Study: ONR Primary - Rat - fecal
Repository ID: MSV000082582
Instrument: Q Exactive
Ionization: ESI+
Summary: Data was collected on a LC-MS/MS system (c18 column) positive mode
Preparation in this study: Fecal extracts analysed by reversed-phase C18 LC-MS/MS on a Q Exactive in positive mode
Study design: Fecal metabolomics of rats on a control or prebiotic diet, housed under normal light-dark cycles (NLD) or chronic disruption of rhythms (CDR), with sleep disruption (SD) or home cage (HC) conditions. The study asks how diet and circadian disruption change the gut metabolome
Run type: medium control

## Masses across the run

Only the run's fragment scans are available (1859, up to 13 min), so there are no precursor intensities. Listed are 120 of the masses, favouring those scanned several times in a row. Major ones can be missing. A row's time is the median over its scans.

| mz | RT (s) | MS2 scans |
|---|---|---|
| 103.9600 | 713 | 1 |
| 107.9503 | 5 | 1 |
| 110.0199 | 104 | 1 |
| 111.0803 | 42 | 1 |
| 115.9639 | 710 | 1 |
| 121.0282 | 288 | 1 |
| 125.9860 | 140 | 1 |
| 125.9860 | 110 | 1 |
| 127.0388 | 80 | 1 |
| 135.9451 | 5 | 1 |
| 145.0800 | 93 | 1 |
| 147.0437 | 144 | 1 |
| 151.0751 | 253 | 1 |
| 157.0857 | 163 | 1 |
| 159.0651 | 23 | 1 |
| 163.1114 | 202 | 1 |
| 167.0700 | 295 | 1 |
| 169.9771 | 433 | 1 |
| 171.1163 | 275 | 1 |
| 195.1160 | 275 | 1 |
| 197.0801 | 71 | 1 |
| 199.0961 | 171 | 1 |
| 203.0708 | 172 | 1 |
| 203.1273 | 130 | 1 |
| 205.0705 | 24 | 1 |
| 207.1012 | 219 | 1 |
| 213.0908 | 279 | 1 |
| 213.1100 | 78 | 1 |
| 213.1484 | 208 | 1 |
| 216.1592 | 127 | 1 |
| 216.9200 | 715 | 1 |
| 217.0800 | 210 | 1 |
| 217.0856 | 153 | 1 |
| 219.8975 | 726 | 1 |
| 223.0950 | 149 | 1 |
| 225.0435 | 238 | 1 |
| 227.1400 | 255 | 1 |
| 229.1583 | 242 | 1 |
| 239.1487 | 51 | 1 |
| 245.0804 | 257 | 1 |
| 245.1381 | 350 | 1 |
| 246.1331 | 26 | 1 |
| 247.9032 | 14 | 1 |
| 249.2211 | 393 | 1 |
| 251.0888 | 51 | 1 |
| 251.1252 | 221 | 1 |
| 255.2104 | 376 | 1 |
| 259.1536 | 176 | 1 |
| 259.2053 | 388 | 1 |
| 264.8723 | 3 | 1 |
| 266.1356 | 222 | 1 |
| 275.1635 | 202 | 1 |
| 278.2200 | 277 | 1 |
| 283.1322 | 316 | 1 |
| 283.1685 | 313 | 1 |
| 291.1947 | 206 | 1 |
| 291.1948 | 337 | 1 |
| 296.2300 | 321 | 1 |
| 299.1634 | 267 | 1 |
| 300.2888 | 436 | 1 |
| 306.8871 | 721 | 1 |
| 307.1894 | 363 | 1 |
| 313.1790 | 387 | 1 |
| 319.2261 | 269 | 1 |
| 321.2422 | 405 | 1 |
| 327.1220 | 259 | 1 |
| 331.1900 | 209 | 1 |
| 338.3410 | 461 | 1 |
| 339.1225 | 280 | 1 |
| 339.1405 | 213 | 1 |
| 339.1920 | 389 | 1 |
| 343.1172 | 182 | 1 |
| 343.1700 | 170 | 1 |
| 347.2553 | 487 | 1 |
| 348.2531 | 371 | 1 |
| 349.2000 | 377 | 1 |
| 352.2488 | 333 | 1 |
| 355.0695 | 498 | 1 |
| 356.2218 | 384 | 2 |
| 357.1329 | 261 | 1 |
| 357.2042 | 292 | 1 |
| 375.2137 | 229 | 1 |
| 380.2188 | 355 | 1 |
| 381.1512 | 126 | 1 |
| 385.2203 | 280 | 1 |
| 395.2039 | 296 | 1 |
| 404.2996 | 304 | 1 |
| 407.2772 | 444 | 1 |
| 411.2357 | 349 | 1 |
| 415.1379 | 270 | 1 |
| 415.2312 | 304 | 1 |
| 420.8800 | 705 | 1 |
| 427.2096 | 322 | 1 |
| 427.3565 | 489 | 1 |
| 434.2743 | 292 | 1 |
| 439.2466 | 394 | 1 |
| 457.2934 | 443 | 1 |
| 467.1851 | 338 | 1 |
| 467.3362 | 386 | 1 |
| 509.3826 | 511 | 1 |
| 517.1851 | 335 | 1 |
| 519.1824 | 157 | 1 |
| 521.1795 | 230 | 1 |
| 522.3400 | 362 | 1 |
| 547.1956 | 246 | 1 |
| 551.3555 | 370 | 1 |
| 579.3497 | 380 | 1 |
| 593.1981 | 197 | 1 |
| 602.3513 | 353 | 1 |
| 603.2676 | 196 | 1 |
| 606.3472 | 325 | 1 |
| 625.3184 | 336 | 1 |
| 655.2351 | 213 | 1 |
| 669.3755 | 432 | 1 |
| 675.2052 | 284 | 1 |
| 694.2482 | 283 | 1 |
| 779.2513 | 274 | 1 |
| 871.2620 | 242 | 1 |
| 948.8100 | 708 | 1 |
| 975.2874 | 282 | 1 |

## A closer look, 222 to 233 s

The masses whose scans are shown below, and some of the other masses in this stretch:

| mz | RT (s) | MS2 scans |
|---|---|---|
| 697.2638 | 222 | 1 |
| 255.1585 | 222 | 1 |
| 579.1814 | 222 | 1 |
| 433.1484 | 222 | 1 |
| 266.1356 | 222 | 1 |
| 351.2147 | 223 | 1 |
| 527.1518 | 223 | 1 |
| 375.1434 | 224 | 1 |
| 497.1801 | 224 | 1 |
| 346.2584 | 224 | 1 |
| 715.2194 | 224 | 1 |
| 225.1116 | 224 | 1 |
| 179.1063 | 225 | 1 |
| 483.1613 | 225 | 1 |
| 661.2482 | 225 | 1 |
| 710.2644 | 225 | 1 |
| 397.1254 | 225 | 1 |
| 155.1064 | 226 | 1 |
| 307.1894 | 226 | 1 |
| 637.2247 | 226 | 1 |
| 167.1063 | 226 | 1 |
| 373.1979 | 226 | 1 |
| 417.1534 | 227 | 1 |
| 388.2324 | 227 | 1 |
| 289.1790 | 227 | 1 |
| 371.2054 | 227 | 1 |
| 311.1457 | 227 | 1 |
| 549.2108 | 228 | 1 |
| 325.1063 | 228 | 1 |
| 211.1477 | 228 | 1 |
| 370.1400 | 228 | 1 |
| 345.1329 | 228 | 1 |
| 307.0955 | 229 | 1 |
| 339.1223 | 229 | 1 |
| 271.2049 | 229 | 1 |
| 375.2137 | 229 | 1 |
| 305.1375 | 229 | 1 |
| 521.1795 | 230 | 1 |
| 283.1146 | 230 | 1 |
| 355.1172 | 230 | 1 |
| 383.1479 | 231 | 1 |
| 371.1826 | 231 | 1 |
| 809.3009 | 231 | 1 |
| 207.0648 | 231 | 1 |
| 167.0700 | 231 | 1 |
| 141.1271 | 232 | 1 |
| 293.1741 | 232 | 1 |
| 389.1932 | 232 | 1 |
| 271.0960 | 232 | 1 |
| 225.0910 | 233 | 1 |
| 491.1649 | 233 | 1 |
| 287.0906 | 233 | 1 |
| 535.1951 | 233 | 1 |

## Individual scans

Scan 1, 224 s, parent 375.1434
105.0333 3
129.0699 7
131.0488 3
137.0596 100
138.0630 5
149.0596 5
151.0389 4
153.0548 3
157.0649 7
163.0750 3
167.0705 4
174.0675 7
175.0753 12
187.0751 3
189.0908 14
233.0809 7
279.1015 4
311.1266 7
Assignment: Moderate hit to Nortrachelogenin, C1(O)(Cc2ccc(O)c(OC)c2)C(=O)OCC1Cc1ccc(O)c(OC)c1; C20H22O7 as [M+H]+. The formula is firmer than the structure. Compound class: Furanoid lignans.
Peak formulas, by exact mass: 279.1015 C18H15O3+ | 233.0809 C13H13O4+ (C7H10O3 lost) | 189.0908 C12H13O2+ (C8H10O5 lost) | 187.0751 C12H11O2+ (C8H12O5 lost) | 175.0753 C11H11O2+ | 163.0750 C10H11O2+ | 157.0649 C11H9O+ | 149.0596 C9H9O2+ | 137.0596 C8H9O2+ | 131.0488 C9H7O+ | 129.0699 C10H9+

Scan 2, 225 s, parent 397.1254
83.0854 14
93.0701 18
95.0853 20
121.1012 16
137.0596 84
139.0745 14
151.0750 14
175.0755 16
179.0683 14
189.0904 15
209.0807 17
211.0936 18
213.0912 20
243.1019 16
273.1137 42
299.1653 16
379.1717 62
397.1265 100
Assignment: Appears at about the same time as scan 1, and the two masses fit one molecule, C20H22O7, as [M+H]+ there and [M+Na]+ here. The ion is then C20H22NaO7+.
Peak formulas, by exact mass: 397.1265 C20H22NaO7+ precursor | 243.1019 C15H15O3+ (C5H7NaO4 lost) | 213.0912 C14H13O2+ (C6H9NaO5 lost) | 211.0936 C9H16NaO4+ (C11H6O3 lost) | 209.0807 C11H13O4+ (C9H9NaO3 lost) | 189.0904 C12H13O2+ | 179.0683 C8H12NaO3+ | 175.0755 C11H11O2+ | 151.0750 C9H11O2+ | 139.0745 C8H11O2+ | 137.0596 C8H9O2+ | 121.1012 C9H13+ | 95.0853 C7H11+ | 93.0701 C7H9+ | 83.0854 C6H11+
Possible structures for C20H22O7 [M+Na]+ (probability): Nortrachelogenin, COc1cc(CC2COC(=O)C2(O)Cc2ccc(O)c(OC)c2)ccc1O 19% | not listed 81%

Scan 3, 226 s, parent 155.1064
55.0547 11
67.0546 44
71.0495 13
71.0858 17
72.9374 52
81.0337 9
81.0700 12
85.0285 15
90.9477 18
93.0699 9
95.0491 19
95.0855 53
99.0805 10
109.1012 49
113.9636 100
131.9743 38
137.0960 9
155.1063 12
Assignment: Ion formula C9H15O2+; adduct and structure open. (p = 1.00).
Peak formulas, by exact mass: 155.1063 C9H15O2+ precursor | 137.0960 C9H13O+ (H2O lost) | 109.1012 C8H13+ (CH2O2 lost) | 99.0805 C6H11O+ (C3H4O lost) | 95.0855 C7H11+ (C2H4O2 lost) | 95.0491 C6H7O+ (C3H8O lost) | 93.0699 C7H9+ (C2H6O2 lost) | 85.0285 C4H5O2+ (C5H10 lost) | 81.0700 C6H9+ (C3H6O2 lost) | 81.0337 C5H5O+ (C4H10O lost) | 71.0858 C5H11+ (C4H4O2 lost) | 71.0495 C4H7O+ (C5H8O lost) | 67.0546 C5H7+ (C4H8O2 lost) | 55.0547 C4H7+ (C5H8O2 lost)
Possible structures (probability): 5-pentyl-3H-furan-2-one, CCCCCC1=CCC(=O)O1 as [M+H]+ 10% | 4-oxononanoic acid, CCCCCC(=O)CCC(=O)O as [M+H-H2O]+ 6% | not listed 84%

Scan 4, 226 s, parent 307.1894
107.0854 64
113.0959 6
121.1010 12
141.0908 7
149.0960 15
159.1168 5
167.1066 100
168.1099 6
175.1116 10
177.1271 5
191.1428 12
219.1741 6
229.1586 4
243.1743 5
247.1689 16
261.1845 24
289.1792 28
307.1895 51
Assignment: Best ion formula, uncertain: C18H27O4+. (p = 0.80).
Peak formulas, by exact mass: 307.1895 C18H27O4+ precursor | 289.1792 C18H25O3+ (H2O lost) | 261.1845 C17H25O2+ (CH2O2 lost) | 247.1689 C16H23O2+ (C2H4O2 lost) | 243.1743 C17H23O+ (CH2O2 + H2O lost) | 229.1586 C16H21O+ (C2H6O3 lost) | 219.1741 C15H23O+ (C3H4O3 lost) | 191.1428 C13H19O+ (C5H8O3 lost) | 177.1271 C12H17O+ (C6H10O3 lost) | 175.1116 C12H15O+ (C6H12O3 lost) | 167.1066 C10H15O2+ (C8H12O2 lost) | 159.1168 C12H15+ (C6H12O4 lost) | 149.0960 C10H13O+ (C8H14O3 lost) | 141.0908 C8H13O2+ (C10H14O2 lost) | 121.1010 C9H13+ (C9H14O4 lost) | 113.0959 C7H13O+ (C11H14O3 lost) | 107.0854 C8H11+

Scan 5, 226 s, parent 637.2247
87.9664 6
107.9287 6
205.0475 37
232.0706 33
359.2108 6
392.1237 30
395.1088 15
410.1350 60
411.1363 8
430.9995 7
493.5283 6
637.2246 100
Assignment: Best ion formula, uncertain: C32H38NaO12+. (p = 0.74). Likely class: Furanoid lignans.
Peak formulas, by exact mass: 637.2246 C32H38NaO12+ precursor | 410.1350 C23H22O7+• | 395.1088 C20H20NaO7+ | 392.1237 C21H21NaO6+• | 232.0706 C11H13NaO4+• | 205.0475 C9H10NaO4+
Possible structures for C32H38O12 [M+Na]+ (probability): COc1cc(C2OCC3C(c4cc(OC)c(OC(CO)C(O)c5cc(OC)c(O)c(OC)c5)c(OC)c4)OCC23)ccc1O 20% | COc1cc(C2OCC3C(c4cc(OC)c(O)c(OC)c4)OCC23)ccc1OC(CO)C(O)c1cc(OC)c(O)c(OC)c1 5% | COc1cc(OC(CO)C(O)c2cc(OC)c(O)c(OC)c2)ccc1C1OCC2C(c3cc(OC)c(O)c(OC)c3)OCC12 4% | not listed 71%

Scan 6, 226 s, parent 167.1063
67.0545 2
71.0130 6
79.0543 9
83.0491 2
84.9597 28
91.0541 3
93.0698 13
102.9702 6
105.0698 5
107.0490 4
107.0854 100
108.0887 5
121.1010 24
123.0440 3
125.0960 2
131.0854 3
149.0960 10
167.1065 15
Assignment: Ion formula C10H15O2+; adduct and structure open. (p = 1.00).
Peak formulas, by exact mass: 167.1065 C10H15O2+ precursor | 149.0960 C10H13O+ (H2O lost) | 121.1010 C9H13+ (CH2O2 lost) | 107.0854 C8H11+ (C2H4O2 lost) | 107.0490 C7H7O+ (C3H8O lost) | 105.0698 C8H9+ (C2H6O2 lost) | 93.0698 C7H9+ (C3H6O2 lost) | 79.0543 C6H7+ (C4H8O2 lost) | 71.0130 C3H3O2+ (C7H12 lost)

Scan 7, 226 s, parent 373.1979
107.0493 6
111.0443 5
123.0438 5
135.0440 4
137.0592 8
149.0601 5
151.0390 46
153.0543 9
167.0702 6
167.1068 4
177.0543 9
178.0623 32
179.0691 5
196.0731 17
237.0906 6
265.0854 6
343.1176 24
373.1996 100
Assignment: Likely formula C20H30O5 ([M+Na]+, ion C20H30NaO5+). (p = 0.74).
Peak formulas, by exact mass: 373.1996 C20H30NaO5+ precursor | 196.0731 C10H12O4+• | 178.0623 C10H10O3+• | 177.0543 C10H9O3+ (C10H21NaO2 lost) | 167.1068 C10H15O2+ | 167.0702 C9H11O3+ | 153.0543 C8H9O3+ | 151.0390 C8H7O3+ | 149.0601 C9H9O2+ | 137.0592 C8H9O2+ | 135.0440 C8H7O2+ | 123.0438 C7H7O2+ | 111.0443 C6H7O2+ | 107.0493 C7H7O+

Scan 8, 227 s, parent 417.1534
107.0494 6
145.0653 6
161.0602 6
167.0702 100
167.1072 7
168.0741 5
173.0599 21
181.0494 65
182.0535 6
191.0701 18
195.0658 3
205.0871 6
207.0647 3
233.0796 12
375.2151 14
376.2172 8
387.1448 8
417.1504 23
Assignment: Tentatively Ciwujiatone, COc1cc(C(=O)C2COC(c3cc(OC)c(O)c(OC)c3)C2CO)cc(OC)c1O (C22H26O9, [M+H-H2O]+). (p = 0.57). Likely class: Furanoid lignans.
Peak formulas, by exact mass: 417.1504 C22H25O8+ precursor | 387.1448 C21H23O7+ (CH2O lost) | 191.0701 C11H11O3+ | 181.0494 C9H9O4+ | 173.0599 C11H9O2+ | 167.1072 C10H15O2+ | 167.0702 C9H11O3+ | 161.0602 C10H9O2+ | 145.0653 C10H9O+ | 107.0494 C7H7O+
Possible structures for C22H26O9 [M+H-H2O]+ (probability): Ciwujiatone, COc1cc(C(=O)C2COC(c3cc(OC)c(O)c(OC)c3)C2CO)cc(OC)c1O 57% | COc1cc(C2OCC3C2COC3(O)c2cc(OC)c(O)c(OC)c2)cc(OC)c1O (in silico) 3% | not listed 40%

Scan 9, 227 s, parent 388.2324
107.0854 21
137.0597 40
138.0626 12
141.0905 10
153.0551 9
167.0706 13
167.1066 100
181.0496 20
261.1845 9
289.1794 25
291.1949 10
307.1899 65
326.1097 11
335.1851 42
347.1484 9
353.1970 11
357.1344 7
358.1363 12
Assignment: Likely formula C19H30O7 ([M+NH4]+, ion C19H34NO7+). (p = 0.95).
Peak formulas, by exact mass: 353.1970 C19H29O6+ (H2O + NH3 lost) | 335.1851 C19H27O5+ (2 H2O + NH3 lost) | 307.1899 C18H27O4+ | 291.1949 C18H27O3+ | 289.1794 C18H25O3+ | 261.1845 C17H25O2+ | 181.0496 C9H9O4+ | 167.1066 C10H15O2+ | 167.0706 C9H11O3+ | 153.0551 C8H9O3+ | 141.0905 C8H13O2+ | 137.0597 C8H9O2+ | 107.0854 C8H11+

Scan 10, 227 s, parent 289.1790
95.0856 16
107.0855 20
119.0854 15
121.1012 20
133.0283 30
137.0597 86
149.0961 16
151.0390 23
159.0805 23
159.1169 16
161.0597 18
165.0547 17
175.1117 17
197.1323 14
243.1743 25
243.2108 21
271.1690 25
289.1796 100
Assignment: Ion formula C18H25O3+; adduct and structure open. (p = 0.99).
Peak formulas, by exact mass: 289.1796 C18H25O3+ precursor | 271.1690 C18H23O2+ (H2O lost) | 243.1743 C17H23O+ (CH2O2 lost) | 197.1323 C15H17+ (C3H8O3 lost) | 175.1117 C12H15O+ (C6H10O2 lost) | 165.0547 C9H9O3+ (C9H16 lost) | 161.0597 C10H9O2+ (C8H16O lost) | 159.1169 C12H15+ (C6H10O3 lost) | 159.0805 C11H11O+ (C7H14O2 lost) | 151.0390 C8H7O3+ (C10H18 lost) | 149.0961 C10H13O+ (C8H12O2 lost) | 137.0597 C8H9O2+ (C10H16O lost) | 133.0283 C8H5O2+ (C10H20O lost) | 121.1012 C9H13+ (C9H12O3 lost) | 119.0854 C9H11+ (C9H14O3 lost) | 107.0855 C8H11+ (C10H14O3 lost) | 95.0856 C7H11+ (C11H14O3 lost)

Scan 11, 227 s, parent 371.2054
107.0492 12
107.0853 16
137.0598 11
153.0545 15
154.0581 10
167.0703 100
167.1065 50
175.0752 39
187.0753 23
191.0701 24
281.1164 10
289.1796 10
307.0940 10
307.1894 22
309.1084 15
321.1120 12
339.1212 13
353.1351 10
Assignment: Comes out with scan 9, and together they fit one molecule, C19H30O7, as [M+NH4]+ there and [M+H]+ here. So this ion is probably C19H31O7+.
Peak formulas, by exact mass: 307.1894 C18H27O4+ (CH2O2 + H2O lost) | 289.1796 C18H25O3+ | 191.0701 C11H11O3+ | 187.0753 C12H11O2+ | 175.0752 C11H11O2+ | 167.1065 C10H15O2+ | 167.0703 C9H11O3+ | 153.0545 C8H9O3+ | 137.0598 C8H9O2+ | 107.0853 C8H11+ | 107.0492 C7H7O+

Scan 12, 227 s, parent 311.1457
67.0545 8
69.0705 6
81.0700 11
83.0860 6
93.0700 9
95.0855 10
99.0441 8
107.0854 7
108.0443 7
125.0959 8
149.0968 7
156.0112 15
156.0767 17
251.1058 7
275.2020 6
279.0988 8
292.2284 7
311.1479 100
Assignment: Best ion formula, uncertain: C14H24NaO6+. This ion alone may not settle the call. (p = 0.61).
Peak formulas, by exact mass: 311.1479 C14H24NaO6+ precursor | 149.0968 C10H13O+ | 125.0959 C8H13O+ (C6H11NaO5 lost) | 107.0854 C8H11+ | 99.0441 C5H7O2+ | 95.0855 C7H11+ | 93.0700 C7H9+ | 83.0860 C6H11+ | 81.0700 C6H9+ | 69.0705 C5H9+ | 67.0545 C5H7+

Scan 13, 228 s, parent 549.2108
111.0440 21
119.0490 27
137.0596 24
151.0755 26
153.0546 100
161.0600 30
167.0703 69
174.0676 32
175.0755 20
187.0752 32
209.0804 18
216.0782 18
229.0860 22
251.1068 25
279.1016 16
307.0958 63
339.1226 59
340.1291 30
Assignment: Best ion formula, uncertain: C31H33O9+. (p = 0.74).
Peak formulas, by exact mass: 339.1226 C20H19O5+ | 307.0958 C19H15O4+ | 279.1016 C18H15O3+ | 251.1068 C17H15O2+ | 229.0860 C14H13O3+ | 216.0782 C13H12O3+• | 209.0804 C11H13O4+ | 187.0752 C12H11O2+ | 175.0755 C11H11O2+ | 174.0676 C11H10O2+• | 167.0703 C9H11O3+ | 161.0600 C10H9O2+ | 153.0546 C8H9O3+ | 151.0755 C9H11O2+ | 137.0596 C8H9O2+ | 119.0490 C8H7O+ | 111.0440 C6H7O2+

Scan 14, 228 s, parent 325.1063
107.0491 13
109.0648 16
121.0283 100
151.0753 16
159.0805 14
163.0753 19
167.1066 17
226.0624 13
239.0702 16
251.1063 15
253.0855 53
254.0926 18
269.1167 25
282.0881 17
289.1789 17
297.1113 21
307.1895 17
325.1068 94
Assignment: Ion formula C19H17O5+; adduct and structure open. (p = 0.99).
Peak formulas, by exact mass: 325.1068 C19H17O5+ precursor | 297.1113 C18H17O4+ (CO lost) | 282.0881 C17H14O4+• | 269.1167 C17H17O3+ (C2O2 lost) | 253.0855 C16H13O3+ (C3H4O2 lost) | 251.1063 C17H15O2+ (C2H2O3 lost) | 239.0702 C15H11O3+ (C4H6O2 lost) | 226.0624 C14H10O3+• | 163.0753 C10H11O2+ (C9H6O3 lost) | 159.0805 C11H11O+ (C8H6O4 lost) | 151.0753 C9H11O2+ (C10H6O3 lost) | 121.0283 C7H5O2+ | 109.0648 C7H9O+ | 107.0491 C7H7O+

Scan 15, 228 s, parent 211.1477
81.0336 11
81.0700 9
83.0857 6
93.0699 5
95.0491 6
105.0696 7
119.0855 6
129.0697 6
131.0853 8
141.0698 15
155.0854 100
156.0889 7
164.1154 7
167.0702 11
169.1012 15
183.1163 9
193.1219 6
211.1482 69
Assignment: Ion formula C16H19+; adduct and structure open. (p = 0.98).
Peak formulas, by exact mass: 211.1482 C16H19+ precursor | 183.1163 C14H15+ (C2H4 lost) | 169.1012 C13H13+ (C3H6 lost) | 155.0854 C12H11+ (C4H8 lost) | 141.0698 C11H9+ (C5H10 lost) | 131.0853 C10H11+ (C6H8 lost) | 129.0697 C10H9+ (C6H10 lost) | 119.0855 C9H11+ (C7H8 lost) | 105.0696 C8H9+ (C8H10 lost) | 93.0699 C7H9+ (C9H10 lost) | 83.0857 C6H11+ (C10H8 lost) | 81.0700 C6H9+ (C10H10 lost)

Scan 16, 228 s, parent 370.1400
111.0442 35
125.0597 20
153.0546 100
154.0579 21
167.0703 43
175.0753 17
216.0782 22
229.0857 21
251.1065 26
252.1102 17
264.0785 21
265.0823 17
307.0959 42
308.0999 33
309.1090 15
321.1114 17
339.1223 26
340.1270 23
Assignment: Candidate ion formulas, none certain: C16H21FN3O6+ 0.74; C19H20N3O5+ 0.13. Top candidate: [M+H]+ of C16H20FN3O6. If C16H21FN3O6+: fragments: 309.1090 C14H17N2O6+, 264.0785 C12H11FN3O3+, 229.0857 C14H13O3+, 216.0782 C8H11FN3O3+, 175.0753 C11H11O2+, 167.0703 C9H11O3+, 153.0546 C8H9O3+, 125.0597 C7H9O2+. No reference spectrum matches.

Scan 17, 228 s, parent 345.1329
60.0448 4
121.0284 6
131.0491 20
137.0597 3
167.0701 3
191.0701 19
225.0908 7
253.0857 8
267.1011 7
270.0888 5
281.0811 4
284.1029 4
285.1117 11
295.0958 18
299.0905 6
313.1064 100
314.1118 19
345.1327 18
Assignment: Ion formula C19H21O6+; adduct and structure open. (p = 0.99).
Peak formulas, by exact mass: 345.1327 C19H21O6+ precursor | 313.1064 C18H17O5+ (CH4O lost) | 299.0905 C17H15O5+ (C2H6O lost) | 295.0958 C18H15O4+ | 285.1117 C17H17O4+ (C2H4O2 lost) | 267.1011 C17H15O3+ (C2H6O3 lost) | 253.0857 C16H13O3+ (C3H8O3 lost) | 225.0908 C15H13O2+ (C4H8O4 lost) | 191.0701 C11H11O3+ (C8H10O3 lost) | 131.0491 C9H7O+ | 121.0284 C7H5O2+

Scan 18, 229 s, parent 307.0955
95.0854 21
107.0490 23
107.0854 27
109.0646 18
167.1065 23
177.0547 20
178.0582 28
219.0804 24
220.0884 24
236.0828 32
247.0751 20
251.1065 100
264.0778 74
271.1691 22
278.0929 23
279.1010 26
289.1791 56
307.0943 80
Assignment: Mass differences fit CO to 279.1010, C2H4O2 to 247.0751. Fragments with one fitting formula: 109.0646 C7H9O+, 107.0854 C8H11+, 107.0490 C7H7O+, 95.0854 C7H11+. Formula: undetermined. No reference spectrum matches.

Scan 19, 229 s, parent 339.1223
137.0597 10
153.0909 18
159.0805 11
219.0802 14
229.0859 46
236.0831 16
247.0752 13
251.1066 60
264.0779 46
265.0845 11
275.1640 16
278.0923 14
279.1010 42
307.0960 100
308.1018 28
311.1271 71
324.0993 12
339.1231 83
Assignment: Ion formula C20H19O5+; adduct and structure open. (p = 1.00).
Peak formulas, by exact mass: 339.1231 C20H19O5+ precursor | 324.0993 C19H16O5+• | 311.1271 C19H19O4+ (CO lost) | 307.0960 C19H15O4+ (CH4O lost) | 279.1010 C18H15O3+ (C2H4O2 lost) | 264.0779 C17H12O3+• | 251.1066 C17H15O2+ (C3H4O3 lost) | 247.0752 C17H11O2+ (C3H8O3 lost) | 236.0831 C16H12O2+• | 229.0859 C14H13O3+ (C6H6O2 lost) | 219.0802 C16H11O+ (C4H8O4 lost) | 159.0805 C11H11O+ (C9H8O4 lost) | 153.0909 C9H13O2+ (C11H6O3 lost) | 137.0597 C8H9O2+

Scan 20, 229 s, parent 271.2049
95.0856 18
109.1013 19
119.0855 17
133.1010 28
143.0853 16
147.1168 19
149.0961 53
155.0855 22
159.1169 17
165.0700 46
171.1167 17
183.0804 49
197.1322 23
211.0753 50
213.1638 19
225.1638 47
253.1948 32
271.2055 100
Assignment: Ion formula C19H27O+; adduct and structure open. (p = 1.00).
Peak formulas, by exact mass: 271.2055 C19H27O+ precursor | 253.1948 C19H25+ (H2O lost) | 225.1638 C17H21+ (C2H6O lost) | 213.1638 C16H21+ (C3H6O lost) | 197.1322 C15H17+ (C4H10O lost) | 171.1167 C13H15+ (C6H12O lost) | 159.1169 C12H15+ (C7H12O lost) | 155.0855 C12H11+ (C7H16O lost) | 149.0961 C10H13O+ (C9H14 lost) | 147.1168 C11H15+ (C8H12O lost) | 143.0853 C11H11+ (C8H16O lost) | 133.1010 C10H13+ (C9H14O lost) | 119.0855 C9H11+ (C10H16O lost) | 109.1013 C8H13+ (C11H14O lost) | 95.0856 C7H11+ (C12H16O lost)

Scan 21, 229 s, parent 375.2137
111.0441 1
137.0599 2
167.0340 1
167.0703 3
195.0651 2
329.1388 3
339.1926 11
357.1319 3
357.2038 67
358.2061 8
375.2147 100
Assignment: Likely formula C20H32O5 ([M+Na]+, ion C20H32NaO5+). (p = 0.98).
Peak formulas, by exact mass: 375.2147 C20H32NaO5+ precursor | 357.2038 C20H30NaO4+ (H2O lost) | 167.0703 C9H11O3+
Possible structures for C20H32O5 [M+Na]+ (probability): Prostaglandin E2, CCCCCC(O)C=CC1C(O)CC(=O)C1CC=CCCCC(=O)O 14% | PGI2, CCCCCC(O)C=CC1C(O)CC2OC(=CCCCC(=O)O)CC21 11% | CC1=CC(=O)CC(C)(O)C2C(O)CC(C)(O)C2C(=O)C(C(C)C)CC1 5% | not listed 70%

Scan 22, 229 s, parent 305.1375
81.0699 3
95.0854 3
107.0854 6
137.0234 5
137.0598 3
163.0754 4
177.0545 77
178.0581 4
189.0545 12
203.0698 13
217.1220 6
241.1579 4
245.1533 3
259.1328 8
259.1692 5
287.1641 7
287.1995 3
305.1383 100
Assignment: Likely formula C17H20O5 ([M+H]+, ion C17H21O5+). (p = 0.96).
Peak formulas, by exact mass: 305.1383 C17H21O5+ precursor | 259.1328 C16H19O3+ (CH2O2 lost) | 217.1220 C14H17O2+ (C3H4O3 lost) | 203.0698 C12H11O3+ (C5H10O2 lost) | 189.0545 C11H9O3+ (C6H12O2 lost) | 177.0545 C10H9O3+ (C7H12O2 lost) | 163.0754 C10H11O2+ (C7H10O3 lost) | 137.0234 C7H5O3+ (C10H16O2 lost) | 107.0854 C8H11+ (C9H10O5 lost)
Possible structures for C17H20O5 [M+H]+ (probability): CC1(C(=O)O)CCCC2(C)c3cc(O)c(O)cc3C(=O)CC12 (in silico) 9% | CC1(C(=O)O)CCCC2(C)c3ccc(O)c(O)c3C(=O)CC12 (in silico) 6% | not listed 85%

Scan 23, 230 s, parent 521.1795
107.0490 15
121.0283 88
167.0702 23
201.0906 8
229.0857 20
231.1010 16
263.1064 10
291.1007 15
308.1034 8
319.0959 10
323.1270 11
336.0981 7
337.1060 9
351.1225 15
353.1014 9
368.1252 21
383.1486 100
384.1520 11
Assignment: Likely formula C29H28O9 ([M+H]+, ion C29H29O9+). (p = 0.71).
Peak formulas, by exact mass: 383.1486 C22H23O6+ (C7H6O3 lost) | 368.1252 C21H20O6+• | 353.1014 C20H17O6+ (C9H12O3 lost) | 351.1225 C21H19O5+ (C8H10O4 lost) | 337.1060 C20H17O5+ (C9H12O4 lost) | 323.1270 C20H19O4+ (C9H10O5 lost) | 319.0959 C20H15O4+ | 291.1007 C19H15O3+ | 263.1064 C18H15O2+ | 231.1010 C14H15O3+ | 229.0857 C14H13O3+ | 201.0906 C13H13O2+ | 167.0702 C9H11O3+ | 121.0283 C7H5O2+ | 107.0490 C7H7O+

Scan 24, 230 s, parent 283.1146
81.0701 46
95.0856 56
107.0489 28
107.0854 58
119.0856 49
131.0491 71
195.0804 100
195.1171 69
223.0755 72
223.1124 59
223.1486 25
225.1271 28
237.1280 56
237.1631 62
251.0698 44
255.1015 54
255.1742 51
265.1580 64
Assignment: Fragments with one fitting formula: 119.0856 C9H11+, 107.0854 C8H11+, 107.0489 C7H7O+, 95.0856 C7H11+, 81.0701 C6H9+. Formula: undetermined. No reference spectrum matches.

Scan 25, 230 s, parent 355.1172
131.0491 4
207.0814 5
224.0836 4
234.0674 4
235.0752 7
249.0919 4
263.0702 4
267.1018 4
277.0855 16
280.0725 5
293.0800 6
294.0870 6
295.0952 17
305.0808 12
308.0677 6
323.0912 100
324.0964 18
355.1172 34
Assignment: Ion formula C20H19O6+; adduct and structure open. (p = 0.98).
Peak formulas, by exact mass: 355.1172 C20H19O6+ precursor | 323.0912 C19H15O5+ (CH4O lost) | 305.0808 C19H13O4+ | 293.0800 C18H13O4+ (C2H6O2 lost) | 277.0855 C18H13O3+ (C2H6O3 lost) | 263.0702 C17H11O3+ (C3H8O3 lost) | 235.0752 C16H11O2+ (C4H8O4 lost)
Possible structures for C20H18O6 [M+H]+ (probability): COC1=C(c2ccc(O)cc2)C2(CO2)C(OC)(c2ccc(O)cc2)C1=O 10% | not listed 90%

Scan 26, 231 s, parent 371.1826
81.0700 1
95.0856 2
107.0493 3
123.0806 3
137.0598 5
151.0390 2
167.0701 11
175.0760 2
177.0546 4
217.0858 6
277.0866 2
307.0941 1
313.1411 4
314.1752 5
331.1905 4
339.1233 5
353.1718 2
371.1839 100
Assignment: Best ion formula, uncertain: C20H28NaO5+. (p = 0.81).
Peak formulas, by exact mass: 371.1839 C20H28NaO5+ precursor | 353.1718 C20H26NaO4+ (H2O lost) | 331.1905 C20H27O4+ (HNaO lost) | 313.1411 C17H22NaO4+ (C3H6O lost) | 217.0858 C13H13O3+ (C7H15NaO2 lost) | 177.0546 C10H9O3+ (C10H19NaO2 lost) | 175.0760 C11H11O2+ (C9H17NaO3 lost) | 167.0701 C9H11O3+ | 151.0390 C8H7O3+ | 137.0598 C8H9O2+ | 123.0806 C8H11O+ | 107.0493 C7H7O+ | 95.0856 C7H11+ | 81.0700 C6H9+

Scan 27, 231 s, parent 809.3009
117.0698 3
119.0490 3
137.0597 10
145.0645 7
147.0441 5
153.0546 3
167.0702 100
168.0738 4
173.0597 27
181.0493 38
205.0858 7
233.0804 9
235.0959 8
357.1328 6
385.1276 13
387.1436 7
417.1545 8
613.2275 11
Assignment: Likely formula C42H48O16 ([M+H]+, ion C42H49O16+). (p = 0.94).
Peak formulas, by exact mass: 613.2275 C32H37O12+ (C10H12O4 lost) | 417.1545 C22H25O8+ | 387.1436 C21H23O7+ | 385.1276 C21H21O7+ | 357.1328 C20H21O6+ | 235.0959 C13H15O4+ | 233.0804 C13H13O4+ | 205.0858 C12H13O3+ | 181.0493 C9H9O4+ | 173.0597 C11H9O2+ | 167.0702 C9H11O3+ | 147.0441 C9H7O2+ | 145.0645 C10H9O+ | 137.0597 C8H9O2+

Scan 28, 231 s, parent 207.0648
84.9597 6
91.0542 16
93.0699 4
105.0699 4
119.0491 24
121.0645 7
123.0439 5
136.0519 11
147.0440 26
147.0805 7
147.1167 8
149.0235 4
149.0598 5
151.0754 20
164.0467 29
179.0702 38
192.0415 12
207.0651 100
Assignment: Ion formula C11H11O4+; adduct and structure open. (p = 1.00).
Peak formulas, by exact mass: 207.0651 C11H11O4+ precursor | 192.0415 C10H8O4+• | 179.0702 C10H11O3+ (CO lost) | 164.0467 C9H8O3+• | 151.0754 C9H11O2+ (C2O2 lost) | 149.0598 C9H9O2+ (C2H2O2 lost) | 149.0235 C8H5O3+ (C3H6O lost) | 147.0440 C9H7O2+ (C2H4O2 lost) | 136.0519 C8H8O2+• | 123.0439 C7H7O2+ (C4H4O2 lost) | 121.0645 C8H9O+ (C3H2O3 lost) | 119.0491 C8H7O+ (C3H4O3 lost) | 105.0699 C8H9+ (C3H2O4 lost) | 93.0699 C7H9+ (C4H2O4 lost) | 91.0542 C7H7+ (C4H4O4 lost)

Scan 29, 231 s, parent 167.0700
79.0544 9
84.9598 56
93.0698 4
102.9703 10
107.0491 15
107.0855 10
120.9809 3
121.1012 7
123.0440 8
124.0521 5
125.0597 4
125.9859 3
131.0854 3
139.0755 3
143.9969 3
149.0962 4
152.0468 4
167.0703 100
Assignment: Ion formula C9H11O3+; adduct and structure open.

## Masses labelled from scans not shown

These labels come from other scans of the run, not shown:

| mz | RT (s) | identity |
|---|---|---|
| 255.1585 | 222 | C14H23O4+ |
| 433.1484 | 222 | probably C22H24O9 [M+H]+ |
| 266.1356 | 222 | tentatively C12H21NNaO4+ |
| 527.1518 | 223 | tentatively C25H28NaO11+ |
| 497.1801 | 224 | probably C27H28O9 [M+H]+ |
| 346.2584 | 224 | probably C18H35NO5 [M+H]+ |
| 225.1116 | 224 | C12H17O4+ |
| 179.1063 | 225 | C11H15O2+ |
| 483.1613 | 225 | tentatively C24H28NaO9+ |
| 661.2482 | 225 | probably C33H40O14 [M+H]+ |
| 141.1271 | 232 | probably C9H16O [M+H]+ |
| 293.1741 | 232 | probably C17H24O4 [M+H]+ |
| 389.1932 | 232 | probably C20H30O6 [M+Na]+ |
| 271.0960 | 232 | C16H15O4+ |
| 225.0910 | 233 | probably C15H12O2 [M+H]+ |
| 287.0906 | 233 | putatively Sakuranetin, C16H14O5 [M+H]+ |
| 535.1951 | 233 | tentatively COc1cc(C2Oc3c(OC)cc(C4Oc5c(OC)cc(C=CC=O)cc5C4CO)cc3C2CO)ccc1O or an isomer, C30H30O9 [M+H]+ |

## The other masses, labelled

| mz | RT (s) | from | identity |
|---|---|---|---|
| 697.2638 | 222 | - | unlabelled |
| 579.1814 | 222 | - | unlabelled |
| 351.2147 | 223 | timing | probably [M+H]+ of the molecule that gives 373.1979 (C20H30O5) |
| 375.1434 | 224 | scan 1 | tentatively Nortrachelogenin or an isomer, C20H22O7 [M+H]+ |
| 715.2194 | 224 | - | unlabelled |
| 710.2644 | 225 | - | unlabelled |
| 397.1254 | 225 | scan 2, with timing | probably [M+Na]+ of the molecule that gives 375.1434 (tentatively Nortrachelogenin or an isomer) |
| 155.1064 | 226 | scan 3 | C9H15O2+ |
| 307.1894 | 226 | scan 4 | tentatively C18H27O4+ |
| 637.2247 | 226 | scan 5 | tentatively C32H38NaO12+ |
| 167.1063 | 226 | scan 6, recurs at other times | C10H15O2+ (perhaps background, or a peak's tail) |
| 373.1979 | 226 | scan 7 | probably C20H30O5 [M+Na]+ |
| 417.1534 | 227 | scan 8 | tentatively Ciwujiatone, C22H26O9 [M+H-H2O]+ |
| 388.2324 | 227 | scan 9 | probably C19H30O7 [M+NH4]+ |
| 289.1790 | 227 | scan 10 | C18H25O3+ |
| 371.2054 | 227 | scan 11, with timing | probably [M+H]+ of the molecule that gives 388.2324 (C19H30O7) |
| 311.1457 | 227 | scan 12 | tentatively C14H24NaO6+ |
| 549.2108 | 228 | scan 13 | tentatively C31H33O9+ |
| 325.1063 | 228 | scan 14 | C19H17O5+ |
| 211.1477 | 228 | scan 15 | C16H19+ |
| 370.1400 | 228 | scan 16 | unlabelled |
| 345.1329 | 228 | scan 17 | C19H21O6+ |
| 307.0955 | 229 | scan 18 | unlabelled |
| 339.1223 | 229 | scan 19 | C20H19O5+ |
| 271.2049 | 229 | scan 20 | C19H27O+ |
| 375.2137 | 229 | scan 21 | probably C20H32O5 [M+Na]+ |
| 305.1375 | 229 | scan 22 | probably C17H20O5 [M+H]+ |
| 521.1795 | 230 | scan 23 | probably C29H28O9 [M+H]+ |
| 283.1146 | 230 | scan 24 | unlabelled |
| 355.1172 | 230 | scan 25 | C20H19O6+ |
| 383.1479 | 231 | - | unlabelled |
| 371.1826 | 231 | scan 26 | tentatively C20H28NaO5+ |
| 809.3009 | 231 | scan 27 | probably C42H48O16 [M+H]+ |
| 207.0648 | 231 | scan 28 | C11H11O4+ |
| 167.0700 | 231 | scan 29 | probably C9H11O3+ |
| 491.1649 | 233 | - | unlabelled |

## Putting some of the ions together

- At 224 s, 2 masses probably come from one molecule, tentatively Nortrachelogenin or an isomer (C20H22O7): 375.1434 [M+H]+ and 397.1254 [M+Na]+.
- At 226 s, 2 masses probably come from one molecule, C20H30O5: 373.1979 [M+Na]+ and 351.2147 [M+H]+.
- At 227 s, 2 masses probably come from one molecule, C19H30O7: 388.2324 [M+NH4]+ and 371.2054 [M+H]+.